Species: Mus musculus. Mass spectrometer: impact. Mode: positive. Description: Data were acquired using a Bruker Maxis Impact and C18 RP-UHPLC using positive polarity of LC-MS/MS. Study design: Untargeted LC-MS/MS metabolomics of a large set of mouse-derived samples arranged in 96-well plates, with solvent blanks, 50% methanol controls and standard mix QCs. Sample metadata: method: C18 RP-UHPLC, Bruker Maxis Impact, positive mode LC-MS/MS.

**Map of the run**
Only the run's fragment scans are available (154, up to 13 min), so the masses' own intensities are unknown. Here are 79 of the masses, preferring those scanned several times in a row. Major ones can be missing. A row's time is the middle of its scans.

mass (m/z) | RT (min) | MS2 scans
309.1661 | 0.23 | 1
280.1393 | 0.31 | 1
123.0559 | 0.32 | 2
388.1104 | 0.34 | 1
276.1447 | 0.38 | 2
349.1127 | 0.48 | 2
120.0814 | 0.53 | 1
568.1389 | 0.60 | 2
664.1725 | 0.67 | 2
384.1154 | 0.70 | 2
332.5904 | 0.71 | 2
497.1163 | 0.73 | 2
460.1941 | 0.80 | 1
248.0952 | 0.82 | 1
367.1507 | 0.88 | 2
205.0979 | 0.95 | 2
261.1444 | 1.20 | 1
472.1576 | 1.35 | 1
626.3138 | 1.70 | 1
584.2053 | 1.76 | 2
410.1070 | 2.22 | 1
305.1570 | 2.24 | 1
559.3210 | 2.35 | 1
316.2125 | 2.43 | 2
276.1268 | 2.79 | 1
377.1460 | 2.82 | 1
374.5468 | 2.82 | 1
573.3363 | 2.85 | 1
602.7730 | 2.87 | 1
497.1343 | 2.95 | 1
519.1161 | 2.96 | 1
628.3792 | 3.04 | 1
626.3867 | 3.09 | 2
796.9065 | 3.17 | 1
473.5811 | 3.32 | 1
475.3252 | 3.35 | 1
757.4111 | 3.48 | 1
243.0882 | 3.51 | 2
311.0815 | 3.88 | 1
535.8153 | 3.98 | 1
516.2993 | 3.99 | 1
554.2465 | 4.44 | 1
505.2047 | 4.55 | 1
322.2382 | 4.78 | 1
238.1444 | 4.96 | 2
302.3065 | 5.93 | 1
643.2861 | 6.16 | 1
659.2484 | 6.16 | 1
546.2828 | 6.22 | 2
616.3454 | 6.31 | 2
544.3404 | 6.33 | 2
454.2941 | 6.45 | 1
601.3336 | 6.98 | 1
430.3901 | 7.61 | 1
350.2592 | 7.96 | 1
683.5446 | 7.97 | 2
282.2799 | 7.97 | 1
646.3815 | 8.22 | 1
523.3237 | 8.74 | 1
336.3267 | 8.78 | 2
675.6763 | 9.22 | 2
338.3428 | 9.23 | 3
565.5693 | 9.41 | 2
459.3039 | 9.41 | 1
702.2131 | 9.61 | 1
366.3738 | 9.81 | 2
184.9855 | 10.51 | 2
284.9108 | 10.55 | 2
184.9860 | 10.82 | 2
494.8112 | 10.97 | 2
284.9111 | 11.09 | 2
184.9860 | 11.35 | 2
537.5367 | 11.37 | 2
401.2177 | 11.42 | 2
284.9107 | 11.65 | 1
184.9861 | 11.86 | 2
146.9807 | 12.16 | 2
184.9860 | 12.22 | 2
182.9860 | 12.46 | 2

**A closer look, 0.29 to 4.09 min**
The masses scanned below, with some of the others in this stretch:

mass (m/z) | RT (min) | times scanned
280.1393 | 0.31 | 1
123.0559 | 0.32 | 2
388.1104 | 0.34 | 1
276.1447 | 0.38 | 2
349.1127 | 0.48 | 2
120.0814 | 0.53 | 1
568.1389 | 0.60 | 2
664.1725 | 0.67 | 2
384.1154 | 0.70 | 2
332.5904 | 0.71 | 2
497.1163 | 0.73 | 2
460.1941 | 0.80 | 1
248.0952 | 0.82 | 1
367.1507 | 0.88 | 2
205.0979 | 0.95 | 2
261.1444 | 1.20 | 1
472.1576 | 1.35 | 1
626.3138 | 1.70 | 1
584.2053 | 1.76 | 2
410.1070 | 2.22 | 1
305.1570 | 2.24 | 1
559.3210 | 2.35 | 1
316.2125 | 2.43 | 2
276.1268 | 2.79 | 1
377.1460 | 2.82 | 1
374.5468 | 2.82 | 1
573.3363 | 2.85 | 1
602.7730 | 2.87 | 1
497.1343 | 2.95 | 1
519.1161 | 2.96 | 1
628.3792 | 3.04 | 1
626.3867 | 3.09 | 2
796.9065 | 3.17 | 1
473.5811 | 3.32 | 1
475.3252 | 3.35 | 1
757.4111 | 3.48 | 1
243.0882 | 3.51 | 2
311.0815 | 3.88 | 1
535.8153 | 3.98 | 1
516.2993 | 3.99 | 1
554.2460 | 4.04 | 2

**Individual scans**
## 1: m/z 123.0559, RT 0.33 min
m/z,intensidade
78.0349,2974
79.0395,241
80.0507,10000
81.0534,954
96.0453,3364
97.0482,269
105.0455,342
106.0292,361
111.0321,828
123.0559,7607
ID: Tentatively Nicotinamide, NC(=O)c1cccnc1 (C6H6N2O, [M+H]+). This scan alone may not settle the call.
Structure candidates for C6H6N2O [M+H]+, most likely first: Nicotinamide, NC(=O)c1cccnc1: 67%; not listed: 33%
Peaks: m/z 78.0349 C5H4N+ (CH3NO lost); m/z 80.0507 C5H6N+ (HNCO lost); m/z 96.0453 C5H6NO+ (HCN lost); m/z 123.0559 C6H7N2O+ precursor

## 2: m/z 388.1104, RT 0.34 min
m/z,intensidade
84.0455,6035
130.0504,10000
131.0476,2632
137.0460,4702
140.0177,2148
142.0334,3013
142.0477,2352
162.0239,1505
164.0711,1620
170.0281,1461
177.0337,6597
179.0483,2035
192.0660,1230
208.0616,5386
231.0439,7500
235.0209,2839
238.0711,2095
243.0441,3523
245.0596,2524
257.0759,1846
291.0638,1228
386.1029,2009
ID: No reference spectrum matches. No formula scored well. Low-mass fragments fit 130.0504 C5H8NO3+, 84.0455 C4H6NO+. Commonly read as 84.0455 (glutamate or glutamine fragment), though other structures fit.

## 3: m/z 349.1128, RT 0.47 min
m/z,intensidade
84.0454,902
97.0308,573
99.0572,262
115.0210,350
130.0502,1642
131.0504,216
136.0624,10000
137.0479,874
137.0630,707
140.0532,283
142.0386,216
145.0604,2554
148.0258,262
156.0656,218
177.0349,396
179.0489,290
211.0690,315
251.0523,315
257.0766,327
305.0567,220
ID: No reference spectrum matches. No formula scored well. Low-mass fragments fit 145.0604 C5H9N2O3+, 130.0502 C5H8NO3+, 84.0454 C4H6NO+.

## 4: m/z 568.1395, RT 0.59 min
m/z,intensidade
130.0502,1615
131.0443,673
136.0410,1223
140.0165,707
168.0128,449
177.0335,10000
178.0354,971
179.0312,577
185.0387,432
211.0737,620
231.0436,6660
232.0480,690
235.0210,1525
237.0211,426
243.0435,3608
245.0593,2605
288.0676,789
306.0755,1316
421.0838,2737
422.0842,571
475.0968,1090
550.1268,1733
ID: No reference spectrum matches. Ranked ion formulas (unconfirmed): C27H26N3O9S+, score 0.17. Low-mass fragments fit 130.0502 C5H8NO3+.

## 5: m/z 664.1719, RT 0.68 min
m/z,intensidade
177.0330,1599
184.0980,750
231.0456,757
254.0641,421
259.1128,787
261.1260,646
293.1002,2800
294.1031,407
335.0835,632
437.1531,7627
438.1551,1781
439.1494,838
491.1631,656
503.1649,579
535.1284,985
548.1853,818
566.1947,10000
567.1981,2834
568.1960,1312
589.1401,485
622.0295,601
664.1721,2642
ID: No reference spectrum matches. No formula scored well. Precursor loses H3PO4 to 566.1947.

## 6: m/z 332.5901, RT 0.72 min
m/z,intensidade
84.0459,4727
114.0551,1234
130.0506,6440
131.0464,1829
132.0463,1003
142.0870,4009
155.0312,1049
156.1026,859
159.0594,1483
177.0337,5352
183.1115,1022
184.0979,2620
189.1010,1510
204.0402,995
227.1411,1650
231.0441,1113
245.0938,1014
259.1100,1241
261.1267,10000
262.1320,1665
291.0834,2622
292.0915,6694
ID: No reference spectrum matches. No formula scored well. Low-mass fragments fit 130.0506 C5H8NO3+, 114.0551 C5H8NO2+.

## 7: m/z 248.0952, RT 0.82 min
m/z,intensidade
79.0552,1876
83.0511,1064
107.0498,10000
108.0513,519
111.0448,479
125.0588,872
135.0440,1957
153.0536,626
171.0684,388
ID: Ion formula probably C10H18NO4S+.
Peaks: m/z 79.0552 C6H7+ (C4H11NO4S lost); m/z 107.0498 C7H7O+; m/z 111.0448 C6H7O2+ (C4H11NO2S lost); m/z 135.0440 C8H7O2+

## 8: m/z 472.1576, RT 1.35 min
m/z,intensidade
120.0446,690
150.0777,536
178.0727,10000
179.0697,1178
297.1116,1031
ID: Tentatively 10-Formyldihydrofolate, Nc1nc2c(c(=O)[nH]1)N=C(CN(C=O)c1ccc(C(=O)NC(CCC(=O)O)C(=O)O)cc1)CN2 (C20H21N7O7, [M+H]+).
Structure candidates for C20H21N7O7 [M+H]+, most likely first: 10-Formyldihydrofolate, Nc1nc2c(c(=O)[nH]1)N=C(CN(C=O)c1ccc(C(=O)NC(CCC(=O)O)C(=O)O)cc1)CN2: 58%; Nc1nc2c(c(=O)[nH]1)N=C(CNc1ccc(C(=O)NC(CCC(=O)OC=O)C(=O)O)cc1)CN2: 5%; not listed: 37%
Peaks: m/z 120.0446 C7H6NO+; m/z 150.0777 C6H8N5+; m/z 178.0727 C7H8N5O+; m/z 179.0697 C8H9N3O2+•

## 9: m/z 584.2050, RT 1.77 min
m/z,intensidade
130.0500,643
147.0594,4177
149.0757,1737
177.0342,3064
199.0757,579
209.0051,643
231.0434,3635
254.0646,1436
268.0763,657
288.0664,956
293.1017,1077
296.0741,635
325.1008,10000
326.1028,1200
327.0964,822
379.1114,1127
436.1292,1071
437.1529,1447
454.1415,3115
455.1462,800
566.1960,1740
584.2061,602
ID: Ion formula probably C21H38N5O10S2+.
Peaks: m/z 130.0500 C5H8NO3+; m/z 147.0594 C5H11N2OS+; m/z 231.0434 C8H11N2O4S+; m/z 566.1960 C21H36N5O9S2+ (H2O lost); m/z 584.2061 C21H38N5O10S2+ precursor

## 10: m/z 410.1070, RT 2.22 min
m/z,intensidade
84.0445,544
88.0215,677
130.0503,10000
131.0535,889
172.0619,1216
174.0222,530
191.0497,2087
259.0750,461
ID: Ion formula probably C14H24N3O7S2+. Likely class: Carboxylic acids and derivatives.
Structure candidates for C14H23N3O7S2 [M+H]+, most likely first: CSCSCC(NC(=O)CCC(NC(C)=O)C(=O)O)C(=O)NCC(=O)O (in silico): 12%; not listed: 88%
Peaks: m/z 84.0445 C4H6NO+; m/z 88.0215 C3H6NS+; m/z 130.0503 C5H8NO3+; m/z 172.0619 C7H10NO4+; m/z 174.0222 C6H8NO3S+; m/z 259.0750 C10H15N2O4S+ (C4H9NO3S lost)

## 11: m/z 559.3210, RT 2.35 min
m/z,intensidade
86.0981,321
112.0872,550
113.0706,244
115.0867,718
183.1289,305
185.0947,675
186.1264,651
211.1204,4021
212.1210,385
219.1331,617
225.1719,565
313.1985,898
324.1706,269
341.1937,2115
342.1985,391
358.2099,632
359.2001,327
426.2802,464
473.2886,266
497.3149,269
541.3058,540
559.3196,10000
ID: Likely formula C23H42N8O8 ([M+H]+, ion C23H43N8O8+).
Peaks: m/z 112.0872 C5H10N3+; m/z 113.0706 C5H9N2O+; m/z 115.0867 C5H11N2O+; m/z 185.0947 C11H11N3+•; m/z 211.1204 C9H15N4O2+; m/z 225.1719 C11H21N4O+; m/z 358.2099 C15H28N5O5+; m/z 359.2001 C9H27N8O7+; m/z 559.3196 C23H43N8O8+ precursor

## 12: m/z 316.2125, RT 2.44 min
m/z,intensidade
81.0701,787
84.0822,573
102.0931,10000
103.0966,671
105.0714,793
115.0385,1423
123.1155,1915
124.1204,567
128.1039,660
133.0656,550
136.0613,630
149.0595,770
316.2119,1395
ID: Ion formula C16H30NO5+; adduct and structure open. This scan alone may not settle the call. Much of the strong signal is not assigned to this ion.

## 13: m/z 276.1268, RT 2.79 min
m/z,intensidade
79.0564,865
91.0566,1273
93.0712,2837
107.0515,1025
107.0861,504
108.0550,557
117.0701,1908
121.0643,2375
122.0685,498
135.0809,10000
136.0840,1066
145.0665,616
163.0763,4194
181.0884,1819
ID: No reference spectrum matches. No formula scored well. Low-mass fragments fit 117.0701 C9H9+, 107.0861 C8H11+.

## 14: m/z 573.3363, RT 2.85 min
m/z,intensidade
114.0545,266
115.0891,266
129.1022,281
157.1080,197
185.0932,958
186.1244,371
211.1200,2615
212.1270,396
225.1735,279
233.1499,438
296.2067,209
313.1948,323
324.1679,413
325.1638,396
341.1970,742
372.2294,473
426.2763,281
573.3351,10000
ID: Likely formula C24H44N8O8 ([M+H]+, ion C24H45N8O8+).
Peaks: m/z 114.0545 C5H8NO2+; m/z 129.1022 C6H13N2O+; m/z 157.1080 C6H13N4O+; m/z 185.0932 C8H13N2O3+; m/z 186.1244 C8H16N3O2+; m/z 211.1200 C9H15N4O2+; m/z 233.1499 C10H21N2O4+; m/z 296.2067 C13H30NO6+; m/z 341.1970 C18H29O6+; m/z 372.2294 C21H30N3O3+; m/z 426.2763 C23H34N6O2+•; m/z 573.3351 C24H45N8O8+ precursor

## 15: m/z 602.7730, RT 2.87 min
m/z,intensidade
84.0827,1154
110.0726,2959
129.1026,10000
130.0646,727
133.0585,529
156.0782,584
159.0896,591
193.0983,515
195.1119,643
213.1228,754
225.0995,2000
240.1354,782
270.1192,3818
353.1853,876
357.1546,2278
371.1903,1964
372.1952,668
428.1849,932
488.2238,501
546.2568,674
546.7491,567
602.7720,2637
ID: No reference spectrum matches. No formula scored well. Low-mass fragments fit 130.0646 C9H8N+, 129.1026 C6H13N2O+.

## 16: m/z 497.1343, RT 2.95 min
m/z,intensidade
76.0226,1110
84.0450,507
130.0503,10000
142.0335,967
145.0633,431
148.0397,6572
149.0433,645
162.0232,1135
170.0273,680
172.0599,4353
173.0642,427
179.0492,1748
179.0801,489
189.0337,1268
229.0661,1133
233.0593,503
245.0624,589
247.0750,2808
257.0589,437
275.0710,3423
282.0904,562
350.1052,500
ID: Likely formula C20H24N4O9S ([M+H]+, ion C20H25N4O9S+).
Structure candidates for C20H24N4O9S [M+H]+, most likely first: CC(=O)NC(CCC(=O)NC(CSC(=O)c1ccccc1NC=O)C(=O)NCC(=O)O)C(=O)O (in silico): 10%; not listed: 90%
Peaks: m/z 76.0226 C2H6NS+; m/z 84.0450 C4H6NO+; m/z 130.0503 C5H8NO3+; m/z 142.0335 C6H8NOS+; m/z 148.0397 C8H6NO2+; m/z 162.0232 C5H8NO3S+; m/z 170.0273 C7H8NO2S+; m/z 257.0589 C10H13N2O4S+; m/z 282.0904 C12H16N3O3S+

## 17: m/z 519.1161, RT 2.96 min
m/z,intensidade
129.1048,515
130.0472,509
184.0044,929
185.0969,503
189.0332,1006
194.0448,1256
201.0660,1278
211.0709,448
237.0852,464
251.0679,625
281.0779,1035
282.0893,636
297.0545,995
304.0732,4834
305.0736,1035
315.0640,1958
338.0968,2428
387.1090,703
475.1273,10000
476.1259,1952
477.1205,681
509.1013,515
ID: Appears at about the same time as scan 16, and together they fit one molecule, C20H24N4O9S, as [M+H]+ there and [M+Na]+ here. The ion is then C20H24N4NaO9S+.
Peaks: m/z 130.0472 C3H9NNaO3+; m/z 194.0448 C9H8NO4+; m/z 211.0709 C9H11N2O4+; m/z 237.0852 C9H14N2NaO4+; m/z 475.1273 C19H24N4NaO7S+ (CO2 lost)

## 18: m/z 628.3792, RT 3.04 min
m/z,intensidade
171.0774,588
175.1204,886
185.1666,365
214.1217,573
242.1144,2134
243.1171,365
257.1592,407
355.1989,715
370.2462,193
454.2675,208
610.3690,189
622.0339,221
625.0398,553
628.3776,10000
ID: Likely formula C27H49N9O8 ([M+H]+, ion C27H50N9O8+).
Peaks: m/z 171.0774 C7H11N2O3+; m/z 257.1592 C9H19N7O2+•; m/z 355.1989 C16H27N4O5+; m/z 454.2675 C21H36N5O6+ (C6H14N4O2 lost); m/z 610.3690 C27H48N9O7+ (H2O lost); m/z 628.3776 C27H50N9O8+ precursor

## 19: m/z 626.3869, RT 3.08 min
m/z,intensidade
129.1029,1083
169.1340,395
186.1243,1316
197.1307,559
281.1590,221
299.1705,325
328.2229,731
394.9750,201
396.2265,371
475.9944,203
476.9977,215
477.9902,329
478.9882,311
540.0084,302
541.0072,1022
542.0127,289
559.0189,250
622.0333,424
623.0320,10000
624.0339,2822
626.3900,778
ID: Likely formula C29H51N7O8 ([M+H]+, ion C29H52N7O8+). Much of the strong signal is not assigned to this ion.

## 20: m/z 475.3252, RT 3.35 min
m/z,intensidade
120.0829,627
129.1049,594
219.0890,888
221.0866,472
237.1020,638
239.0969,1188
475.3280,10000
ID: Ion formula probably C21H43N6O6+. This ion alone may not settle the call.

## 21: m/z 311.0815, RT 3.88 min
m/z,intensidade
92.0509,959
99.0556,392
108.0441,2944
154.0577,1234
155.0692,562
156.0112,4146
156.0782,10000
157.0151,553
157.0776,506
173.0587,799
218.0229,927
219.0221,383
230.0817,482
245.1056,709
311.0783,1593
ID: [M+H]+ of C12H14N4O4S, probably Sulfadimethoxine, COc1cc(NS(=O)(=O)c2ccc(N)cc2)nc(OC)n1. Likely class: Benzene and substituted derivatives.
Structure candidates for C12H14N4O4S [M+H]+, most likely first: Sulfadimethoxine, COc1cc(NS(=O)(=O)c2ccc(N)cc2)nc(OC)n1: 79%; sulphamoprine, COc1cc(OC)nc(NS(=O)(=O)c2ccc(N)cc2)n1: 9%; Sulfadoxine, COc1ncnc(NS(=O)(=O)c2ccc(N)cc2)c1OC: 5%; not listed: 7%
Peaks: m/z 108.0441 C6H6NO+; m/z 156.0112 C6H6NO2S+ (C6H9N3O2 lost); m/z 218.0229 C6H8N3O4S+ (C6H7N lost); m/z 311.0783 C12H15N4O4S+ precursor

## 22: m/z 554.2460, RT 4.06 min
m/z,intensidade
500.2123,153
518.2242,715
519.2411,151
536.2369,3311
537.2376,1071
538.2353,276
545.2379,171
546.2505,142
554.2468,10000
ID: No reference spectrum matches. No formula scored well. Precursor loses H2O to 536.2369, 2 H2O to 518.2242.

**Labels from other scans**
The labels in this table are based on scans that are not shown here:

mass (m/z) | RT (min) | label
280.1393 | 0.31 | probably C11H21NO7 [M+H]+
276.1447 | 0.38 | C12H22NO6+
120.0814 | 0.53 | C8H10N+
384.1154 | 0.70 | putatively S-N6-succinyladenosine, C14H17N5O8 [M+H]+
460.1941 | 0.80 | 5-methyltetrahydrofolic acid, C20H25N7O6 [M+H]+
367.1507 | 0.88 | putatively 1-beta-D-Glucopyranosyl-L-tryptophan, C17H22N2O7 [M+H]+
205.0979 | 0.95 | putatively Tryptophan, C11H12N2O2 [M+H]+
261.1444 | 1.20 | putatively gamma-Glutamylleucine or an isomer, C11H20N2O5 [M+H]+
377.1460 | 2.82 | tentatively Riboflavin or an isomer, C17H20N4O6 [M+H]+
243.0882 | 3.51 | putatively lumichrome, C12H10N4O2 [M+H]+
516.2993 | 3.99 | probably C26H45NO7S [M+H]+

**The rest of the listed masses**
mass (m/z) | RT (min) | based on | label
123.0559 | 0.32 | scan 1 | tentatively Nicotinamide, C6H6N2O [M+H]+
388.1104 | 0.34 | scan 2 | unknown
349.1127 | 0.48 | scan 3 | unknown
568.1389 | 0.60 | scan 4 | unknown
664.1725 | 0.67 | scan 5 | unknown
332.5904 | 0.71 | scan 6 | unknown
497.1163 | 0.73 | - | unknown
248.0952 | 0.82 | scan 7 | tentatively C10H18NO4S+
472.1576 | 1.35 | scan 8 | tentatively 10-Formyldihydrofolate, C20H21N7O7 [M+H]+
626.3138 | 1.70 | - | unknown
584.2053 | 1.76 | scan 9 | tentatively C21H38N5O10S2+
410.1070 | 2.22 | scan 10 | tentatively C14H24N3O7S2+
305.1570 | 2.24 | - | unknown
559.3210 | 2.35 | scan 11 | probably C23H42N8O8 [M+H]+
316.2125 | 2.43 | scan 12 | probably C16H30NO5+ (the spectrum may be mixed)
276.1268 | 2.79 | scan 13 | unknown
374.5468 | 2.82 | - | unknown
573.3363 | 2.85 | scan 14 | probably C24H44N8O8 [M+H]+
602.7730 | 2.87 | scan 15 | unknown
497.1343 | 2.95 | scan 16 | probably C20H24N4O9S [M+H]+
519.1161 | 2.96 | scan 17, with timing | probably [M+Na]+ of the molecule that gives 497.1343 (C20H24N4O9S)
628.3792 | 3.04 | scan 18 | probably C27H49N9O8 [M+H]+
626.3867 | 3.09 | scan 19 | probably C29H51N7O8 [M+H]+ (the spectrum may be mixed)
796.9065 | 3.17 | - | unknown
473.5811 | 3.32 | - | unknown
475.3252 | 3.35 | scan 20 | tentatively C21H43N6O6+
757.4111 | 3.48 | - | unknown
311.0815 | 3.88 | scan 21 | likely Sulfadimethoxine, C12H14N4O4S [M+H]+, often an added standard
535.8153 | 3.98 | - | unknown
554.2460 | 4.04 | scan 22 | unknown

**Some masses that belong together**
- At 2.95 min, 2 masses probably come from one molecule, C20H24N4O9S: 497.1343 [M+H]+ and 519.1161 [M+Na]+.